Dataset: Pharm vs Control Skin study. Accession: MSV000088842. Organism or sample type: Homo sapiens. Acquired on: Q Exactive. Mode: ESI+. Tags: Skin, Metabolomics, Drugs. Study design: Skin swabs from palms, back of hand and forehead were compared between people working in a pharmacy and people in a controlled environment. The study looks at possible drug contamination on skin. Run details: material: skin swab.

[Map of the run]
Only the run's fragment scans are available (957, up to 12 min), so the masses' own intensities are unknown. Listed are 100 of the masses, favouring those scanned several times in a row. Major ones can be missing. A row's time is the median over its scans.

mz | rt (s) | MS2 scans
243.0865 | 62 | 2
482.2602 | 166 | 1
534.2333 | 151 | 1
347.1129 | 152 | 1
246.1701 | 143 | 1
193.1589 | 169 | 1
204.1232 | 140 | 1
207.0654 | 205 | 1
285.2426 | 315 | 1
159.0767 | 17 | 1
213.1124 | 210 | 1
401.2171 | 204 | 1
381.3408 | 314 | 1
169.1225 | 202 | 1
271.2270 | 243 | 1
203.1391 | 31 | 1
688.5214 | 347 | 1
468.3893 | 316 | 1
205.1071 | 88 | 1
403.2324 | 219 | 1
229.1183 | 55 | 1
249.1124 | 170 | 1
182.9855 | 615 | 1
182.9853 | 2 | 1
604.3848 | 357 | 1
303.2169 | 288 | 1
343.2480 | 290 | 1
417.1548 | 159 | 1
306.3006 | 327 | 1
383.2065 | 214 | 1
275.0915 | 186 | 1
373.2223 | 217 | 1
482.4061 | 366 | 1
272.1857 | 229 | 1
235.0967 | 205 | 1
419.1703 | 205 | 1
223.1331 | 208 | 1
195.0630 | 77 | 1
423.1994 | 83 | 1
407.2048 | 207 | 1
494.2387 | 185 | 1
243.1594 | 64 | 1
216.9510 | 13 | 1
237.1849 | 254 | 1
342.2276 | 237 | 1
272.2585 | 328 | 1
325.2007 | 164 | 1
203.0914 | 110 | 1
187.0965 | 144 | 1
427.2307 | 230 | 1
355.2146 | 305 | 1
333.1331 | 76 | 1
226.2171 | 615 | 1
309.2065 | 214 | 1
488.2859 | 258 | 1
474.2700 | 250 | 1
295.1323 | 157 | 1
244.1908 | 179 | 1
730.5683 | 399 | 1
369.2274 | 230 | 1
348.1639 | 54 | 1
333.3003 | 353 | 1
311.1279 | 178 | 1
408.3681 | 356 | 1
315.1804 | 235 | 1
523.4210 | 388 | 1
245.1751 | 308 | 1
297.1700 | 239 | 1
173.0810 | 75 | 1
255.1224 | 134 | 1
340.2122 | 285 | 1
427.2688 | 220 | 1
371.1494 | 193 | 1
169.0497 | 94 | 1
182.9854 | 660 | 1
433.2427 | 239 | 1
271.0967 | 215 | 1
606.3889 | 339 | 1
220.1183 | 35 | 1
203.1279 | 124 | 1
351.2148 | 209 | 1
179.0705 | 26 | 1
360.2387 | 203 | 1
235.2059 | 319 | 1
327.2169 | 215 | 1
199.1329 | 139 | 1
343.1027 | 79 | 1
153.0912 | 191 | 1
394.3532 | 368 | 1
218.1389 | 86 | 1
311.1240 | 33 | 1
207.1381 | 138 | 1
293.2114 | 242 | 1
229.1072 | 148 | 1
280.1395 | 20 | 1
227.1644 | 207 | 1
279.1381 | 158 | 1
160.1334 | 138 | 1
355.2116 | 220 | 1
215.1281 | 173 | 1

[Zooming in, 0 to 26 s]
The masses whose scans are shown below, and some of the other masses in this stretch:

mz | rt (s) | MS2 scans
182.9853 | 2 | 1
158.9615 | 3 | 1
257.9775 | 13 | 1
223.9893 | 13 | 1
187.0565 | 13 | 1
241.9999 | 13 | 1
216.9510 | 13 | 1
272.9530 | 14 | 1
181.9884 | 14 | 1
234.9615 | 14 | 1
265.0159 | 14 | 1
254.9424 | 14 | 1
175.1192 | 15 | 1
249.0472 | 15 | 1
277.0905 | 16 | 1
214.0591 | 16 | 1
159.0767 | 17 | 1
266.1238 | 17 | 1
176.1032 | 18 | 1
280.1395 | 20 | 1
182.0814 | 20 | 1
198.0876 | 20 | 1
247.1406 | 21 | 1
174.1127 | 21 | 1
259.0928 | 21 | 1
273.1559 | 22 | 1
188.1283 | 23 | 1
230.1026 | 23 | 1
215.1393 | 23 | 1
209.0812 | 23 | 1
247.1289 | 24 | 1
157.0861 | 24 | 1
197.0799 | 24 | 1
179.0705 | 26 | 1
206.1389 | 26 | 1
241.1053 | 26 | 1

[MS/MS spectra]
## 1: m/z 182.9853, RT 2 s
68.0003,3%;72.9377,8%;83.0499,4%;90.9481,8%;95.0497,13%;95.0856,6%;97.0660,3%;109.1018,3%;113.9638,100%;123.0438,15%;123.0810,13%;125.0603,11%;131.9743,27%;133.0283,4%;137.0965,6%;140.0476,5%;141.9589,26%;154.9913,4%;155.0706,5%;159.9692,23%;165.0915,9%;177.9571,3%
Reads as iron adduct ion (FeC5H7N2O2+). Estimated probability 0.93.

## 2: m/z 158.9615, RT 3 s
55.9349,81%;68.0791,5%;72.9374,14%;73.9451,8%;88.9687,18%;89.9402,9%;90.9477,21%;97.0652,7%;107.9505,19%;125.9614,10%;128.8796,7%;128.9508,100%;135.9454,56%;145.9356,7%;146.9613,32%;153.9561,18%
Likely salt cluster ion. Estimated probability 0.80.

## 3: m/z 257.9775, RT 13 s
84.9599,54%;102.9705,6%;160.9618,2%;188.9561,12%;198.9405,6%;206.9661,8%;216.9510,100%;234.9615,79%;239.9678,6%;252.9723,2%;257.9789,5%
Likely inorganic or metal-containing ion. Estimated probability 0.80.

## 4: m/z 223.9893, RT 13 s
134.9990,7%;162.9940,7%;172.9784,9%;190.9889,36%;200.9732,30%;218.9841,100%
Likely metal adduct ion. Estimated probability 0.58.

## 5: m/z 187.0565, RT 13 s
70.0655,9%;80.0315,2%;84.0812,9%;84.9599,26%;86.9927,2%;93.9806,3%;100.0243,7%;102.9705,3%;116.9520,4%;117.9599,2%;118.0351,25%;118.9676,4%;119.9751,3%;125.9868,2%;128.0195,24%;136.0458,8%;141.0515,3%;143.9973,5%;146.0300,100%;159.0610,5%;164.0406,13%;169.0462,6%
Reads as magnesium adduct ion (MgC5H11N2O4+). Estimated probability 0.79.

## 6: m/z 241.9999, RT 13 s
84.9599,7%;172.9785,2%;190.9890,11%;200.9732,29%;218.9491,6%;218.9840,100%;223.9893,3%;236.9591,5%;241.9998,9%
Likely inorganic or metal-containing ion. Estimated probability 0.80.

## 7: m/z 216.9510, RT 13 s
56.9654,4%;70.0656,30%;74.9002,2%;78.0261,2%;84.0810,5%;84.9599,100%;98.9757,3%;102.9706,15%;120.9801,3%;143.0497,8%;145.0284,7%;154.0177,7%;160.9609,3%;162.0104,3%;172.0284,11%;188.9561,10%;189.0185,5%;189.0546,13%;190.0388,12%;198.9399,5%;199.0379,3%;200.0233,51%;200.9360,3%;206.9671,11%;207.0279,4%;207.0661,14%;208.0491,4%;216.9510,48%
Likely inorganic or metal-containing ion. A better scan would help confirm this. Estimated probability 0.78.

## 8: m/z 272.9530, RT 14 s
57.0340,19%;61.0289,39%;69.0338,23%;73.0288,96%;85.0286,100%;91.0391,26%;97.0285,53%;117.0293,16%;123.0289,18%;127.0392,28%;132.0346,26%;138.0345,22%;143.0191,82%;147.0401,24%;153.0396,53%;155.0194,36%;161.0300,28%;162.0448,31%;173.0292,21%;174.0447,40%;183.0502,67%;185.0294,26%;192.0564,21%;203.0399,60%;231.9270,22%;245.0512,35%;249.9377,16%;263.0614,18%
Likely inorganic or metal-containing ion. A better scan would help confirm this. Estimated probability 0.76.

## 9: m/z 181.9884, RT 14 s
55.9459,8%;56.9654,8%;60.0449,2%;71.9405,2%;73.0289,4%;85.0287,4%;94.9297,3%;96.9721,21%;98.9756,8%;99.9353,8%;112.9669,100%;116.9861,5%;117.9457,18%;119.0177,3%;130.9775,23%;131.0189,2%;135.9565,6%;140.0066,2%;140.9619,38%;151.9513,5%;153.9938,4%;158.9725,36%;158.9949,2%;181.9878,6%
Likely inorganic or metal-containing ion. Estimated probability 0.80.

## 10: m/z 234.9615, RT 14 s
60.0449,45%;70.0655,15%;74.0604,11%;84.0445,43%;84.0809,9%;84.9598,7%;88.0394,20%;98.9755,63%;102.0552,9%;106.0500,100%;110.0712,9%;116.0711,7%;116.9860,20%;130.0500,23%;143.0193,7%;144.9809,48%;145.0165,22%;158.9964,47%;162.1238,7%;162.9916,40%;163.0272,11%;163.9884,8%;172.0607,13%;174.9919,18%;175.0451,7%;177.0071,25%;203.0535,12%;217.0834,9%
Likely inorganic or metal-containing ion. A better scan would help confirm this. Estimated probability 0.78.

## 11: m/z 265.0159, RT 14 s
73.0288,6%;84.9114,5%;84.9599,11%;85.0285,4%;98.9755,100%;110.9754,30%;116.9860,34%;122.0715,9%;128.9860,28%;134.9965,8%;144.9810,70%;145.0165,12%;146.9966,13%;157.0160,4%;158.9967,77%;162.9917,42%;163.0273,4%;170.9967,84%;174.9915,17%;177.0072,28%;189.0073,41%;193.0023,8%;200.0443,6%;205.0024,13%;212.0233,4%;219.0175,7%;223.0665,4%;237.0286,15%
Reads as calcium adduct ion (CaC12H10O3Na+). Estimated probability 0.73.

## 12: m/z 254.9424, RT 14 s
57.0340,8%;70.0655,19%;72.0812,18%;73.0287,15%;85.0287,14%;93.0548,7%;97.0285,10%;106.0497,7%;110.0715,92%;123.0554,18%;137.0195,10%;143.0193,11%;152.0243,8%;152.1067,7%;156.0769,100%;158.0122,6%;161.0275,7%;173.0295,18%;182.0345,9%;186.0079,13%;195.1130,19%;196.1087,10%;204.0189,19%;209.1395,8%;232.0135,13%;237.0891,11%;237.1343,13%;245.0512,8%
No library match. Formula: undetermined.

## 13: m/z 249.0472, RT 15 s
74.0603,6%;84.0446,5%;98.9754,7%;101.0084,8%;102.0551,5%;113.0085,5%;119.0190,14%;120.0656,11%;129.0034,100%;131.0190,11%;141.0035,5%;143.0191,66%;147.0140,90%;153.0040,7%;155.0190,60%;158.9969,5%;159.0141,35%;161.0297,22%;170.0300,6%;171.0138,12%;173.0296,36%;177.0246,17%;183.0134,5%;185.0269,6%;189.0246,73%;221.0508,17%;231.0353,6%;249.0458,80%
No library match. Formula: undetermined. Fragments with one fitting formula: 84.0446 C4H6NO+, 74.0603 C3H8NO+.

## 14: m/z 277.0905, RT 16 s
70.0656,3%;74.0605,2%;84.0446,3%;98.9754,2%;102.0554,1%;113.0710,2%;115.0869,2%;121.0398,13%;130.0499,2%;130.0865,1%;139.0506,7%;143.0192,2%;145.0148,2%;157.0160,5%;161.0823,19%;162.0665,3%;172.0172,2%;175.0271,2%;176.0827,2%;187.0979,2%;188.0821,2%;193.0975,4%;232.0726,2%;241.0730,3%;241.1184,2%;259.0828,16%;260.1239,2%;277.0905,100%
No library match. Formula: undetermined. Fragments with one fitting formula: 161.0823 C8H9N4+, 139.0506 C6H7N2O2+, 130.0865 C6H12NO2+, 130.0499 C5H8NO3+, 115.0869 C5H11N2O+, 113.0710 C5H9N2O+, 102.0554 C4H8NO2+, 84.0446 C4H6NO+, 74.0605 C3H8NO+, 70.0656 C4H8N+. Commonly read as 84.0446 (glutamate or glutamine fragment), 70.0656 (proline immonium), though other structures fit.

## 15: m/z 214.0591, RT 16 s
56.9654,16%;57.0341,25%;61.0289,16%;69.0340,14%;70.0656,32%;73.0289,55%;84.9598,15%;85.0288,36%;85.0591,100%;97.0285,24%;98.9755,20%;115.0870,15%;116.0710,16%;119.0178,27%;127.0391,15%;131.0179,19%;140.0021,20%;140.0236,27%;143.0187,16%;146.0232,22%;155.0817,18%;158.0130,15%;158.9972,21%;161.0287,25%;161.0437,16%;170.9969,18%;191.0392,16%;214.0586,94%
Best ion formula, uncertain: C6H13KN3O3+. This ion alone may not settle the call.

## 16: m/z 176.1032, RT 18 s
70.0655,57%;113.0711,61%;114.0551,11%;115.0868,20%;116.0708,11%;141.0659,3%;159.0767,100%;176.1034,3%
C6H13N3O3, seen as [M+H]+. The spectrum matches Citrulline, NC(=O)NCCCC(N)C(=O)O (MSI level 2).
Fragment ions: 70.0655 = C4H8N+ loss of C2H6N2O3 | 113.0711 = C5H9N2O+ loss of CH5NO2 | 114.0551 = C5H8NO2+ loss of CH6N2O | 115.0868 = C5H11N2O+ loss of CH3NO2 | 116.0708 = C5H10NO2+ from *CCCC(N)C(=O)O | 141.0659 = C6H9N2O2+ loss of H2O + NH3 | 159.0767 = C6H11N2O3+ loss of NH3 | 176.1034 = precursor

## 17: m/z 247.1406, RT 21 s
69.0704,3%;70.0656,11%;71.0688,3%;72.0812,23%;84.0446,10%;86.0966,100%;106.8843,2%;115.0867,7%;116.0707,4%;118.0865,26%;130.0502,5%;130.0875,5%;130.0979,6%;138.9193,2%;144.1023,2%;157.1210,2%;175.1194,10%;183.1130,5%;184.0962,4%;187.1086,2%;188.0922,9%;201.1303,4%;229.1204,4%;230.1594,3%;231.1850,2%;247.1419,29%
Best ion formula, uncertain: C9H19N4O4+. Estimated probability 0.58. Likely class: Carboxylic acids and derivatives.
Fragment ions: 70.0656 = C4H8N+ loss of C5H11N3O4 | 72.0812 = C4H10N+ loss of C5H9N3O4 | 84.0446 = C4H6NO+ loss of C5H13N3O3 | 86.0966 = C5H12N+ loss of C4H7N3O4 | 115.0867 = C5H11N2O+ loss of C4H8N2O3 | 116.0707 = C5H10NO2+ loss of C4H9N3O2 | 118.0865 = C5H12NO2+ loss of C4H7N3O2 | 130.0502 = C5H8NO3+ loss of C4H11N3O | 130.0979 = C5H12N3O+ loss of C4H7NO3 | 175.1194 = C6H15N4O2+ loss of C3H4O2 | 188.0922 = C8H14NO4+ loss of CH5N3 | 247.1419 = precursor

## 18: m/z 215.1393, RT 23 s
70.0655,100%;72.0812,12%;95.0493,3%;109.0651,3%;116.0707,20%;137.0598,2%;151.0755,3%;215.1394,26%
C10H19N2O3+; most likely C10H18N2O3 as [M+H]+. No structure assigned. Estimated probability 0.99. Likely class: Carboxylic acids and derivatives.
Structure candidates for C10H18N2O3 [M+H]+, most likely first: H-Pro-Val-OH, CC(C)C(NC(=O)C1CCCN1)C(=O)O, p=11% | something else, p=89%
Fragment ions: 70.0655 = C4H8N+ loss of C6H11NO3 | 72.0812 = C4H10N+ loss of C6H9NO3 | 116.0707 = C5H10NO2+ loss of C5H9NO | 215.1394 = precursor

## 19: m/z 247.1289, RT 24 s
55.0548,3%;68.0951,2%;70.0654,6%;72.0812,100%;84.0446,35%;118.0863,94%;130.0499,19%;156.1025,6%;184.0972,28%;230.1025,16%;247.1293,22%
Likely gamma-glutamylvaline, CC(C)C(NC(=O)CCC(N)C(=O)O)C(=O)O (C10H18N2O5, [M+H]+). Estimated probability 0.71. Likely class: Carboxylic acids and derivatives.
Structure candidates for C10H18N2O5 [M+H]+, most likely first: gamma-glutamylvaline, CC(C)C(NC(=O)CCC(N)C(=O)O)C(=O)O, p=71% | 2-amino-5-[[(1S)-1-carboxybutyl]amino]-5-oxopentanoic acid, CCCC(NC(=O)CCC(N)C(=O)O)C(=O)O, p=4% | something else, p=25%
Fragment ions: 70.0654 = C4H8N+ loss of C6H11NO5 | 72.0812 = C4H10N+ valine immonium | 84.0446 = C4H6NO+ loss of C6H13NO4 | 118.0863 = C5H12NO2+ from *NC(C(=O)O)C(C)C | 130.0499 = C5H8NO3+ from *C(=O)CCC(N)C(=O)O | 156.1025 = C8H14NO2+ loss of C2H5NO3 | 184.0972 = C9H14NO3+ loss of CH5NO2 | 230.1025 = C10H16NO5+ loss of NH3 | 247.1293 = precursor

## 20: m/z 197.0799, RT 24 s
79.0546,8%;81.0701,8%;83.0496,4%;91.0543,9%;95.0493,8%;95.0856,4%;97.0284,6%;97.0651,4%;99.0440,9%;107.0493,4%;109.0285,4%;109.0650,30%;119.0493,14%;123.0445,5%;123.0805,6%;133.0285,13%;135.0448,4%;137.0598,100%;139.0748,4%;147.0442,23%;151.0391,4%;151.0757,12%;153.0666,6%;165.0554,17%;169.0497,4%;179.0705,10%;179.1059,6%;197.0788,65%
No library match. Formula: undetermined. Losses from the precursor: C2H4O2 to 137.0598. Fragments with one fitting formula: 151.0757 C9H11O2+, 137.0598 C8H9O2+, 109.0650 C7H9O+, 99.0440 C5H7O2+, 97.0284 C5H5O2+, 95.0493 C6H7O+, 91.0543 C7H7+, 81.0701 C6H9+, 79.0546 C6H7+.

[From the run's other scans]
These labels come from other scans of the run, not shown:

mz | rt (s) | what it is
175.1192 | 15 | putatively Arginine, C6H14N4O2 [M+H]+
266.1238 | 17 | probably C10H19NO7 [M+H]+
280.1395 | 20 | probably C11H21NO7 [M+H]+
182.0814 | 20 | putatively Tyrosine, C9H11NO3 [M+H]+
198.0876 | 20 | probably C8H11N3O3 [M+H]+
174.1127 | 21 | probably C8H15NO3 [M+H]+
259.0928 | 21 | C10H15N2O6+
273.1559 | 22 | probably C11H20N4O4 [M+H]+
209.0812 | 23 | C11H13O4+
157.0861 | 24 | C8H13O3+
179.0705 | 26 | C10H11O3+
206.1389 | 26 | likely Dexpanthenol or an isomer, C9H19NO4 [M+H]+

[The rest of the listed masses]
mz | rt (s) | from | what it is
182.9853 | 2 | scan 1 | probably an iron adduct ion
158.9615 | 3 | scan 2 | probably a salt cluster ion
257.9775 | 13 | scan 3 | probably an inorganic or metal-containing ion
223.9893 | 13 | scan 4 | probably a metal adduct ion
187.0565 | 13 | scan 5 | probably a magnesium adduct ion
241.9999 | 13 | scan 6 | probably an inorganic or metal-containing ion
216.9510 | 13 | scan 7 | probably an inorganic or metal-containing ion
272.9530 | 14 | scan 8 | probably an inorganic or metal-containing ion
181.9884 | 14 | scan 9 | probably an inorganic or metal-containing ion
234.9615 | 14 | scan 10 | probably an inorganic or metal-containing ion
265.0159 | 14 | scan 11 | probably a calcium adduct ion
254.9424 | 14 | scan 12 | unlabelled
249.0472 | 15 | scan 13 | unlabelled
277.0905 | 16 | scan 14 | unlabelled
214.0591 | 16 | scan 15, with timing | probably [M+K]+ of the molecule that gives 176.1032 (putatively Citrulline)
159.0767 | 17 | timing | probably [M+H-NH3]+ of the molecule that gives 176.1032 (putatively Citrulline)
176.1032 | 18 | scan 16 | putatively Citrulline, C6H13N3O3 [M+H]+
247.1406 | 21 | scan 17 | tentatively C9H19N4O4+
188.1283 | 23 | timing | probably [M+H-H2O]+ of the molecule that gives 206.1389 (likely Dexpanthenol or an isomer)
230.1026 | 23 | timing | probably [M+H-NH3]+ of the molecule that gives 247.1289 (likely gamma-glutamylvaline)
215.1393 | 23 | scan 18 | probably C10H18N2O3 [M+H]+
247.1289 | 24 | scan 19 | likely gamma-glutamylvaline, C10H18N2O5 [M+H]+
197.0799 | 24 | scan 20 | unlabelled
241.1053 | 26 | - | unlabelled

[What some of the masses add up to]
- At 18 s, 3 masses probably come from one molecule, putatively Citrulline (C6H13N3O3): 176.1032 [M+H]+, 214.0591 [M+K]+ and 159.0767 [M+H-NH3]+.
- At 24 s, 2 masses probably come from one molecule, likely gamma-glutamylvaline (C10H18N2O5): 247.1289 [M+H]+ and 230.1026 [M+H-NH3]+.
- At 26 s, 2 masses probably come from one molecule, likely Dexpanthenol or an isomer (C9H19NO4): 206.1389 [M+H]+ and 188.1283 [M+H-H2O]+.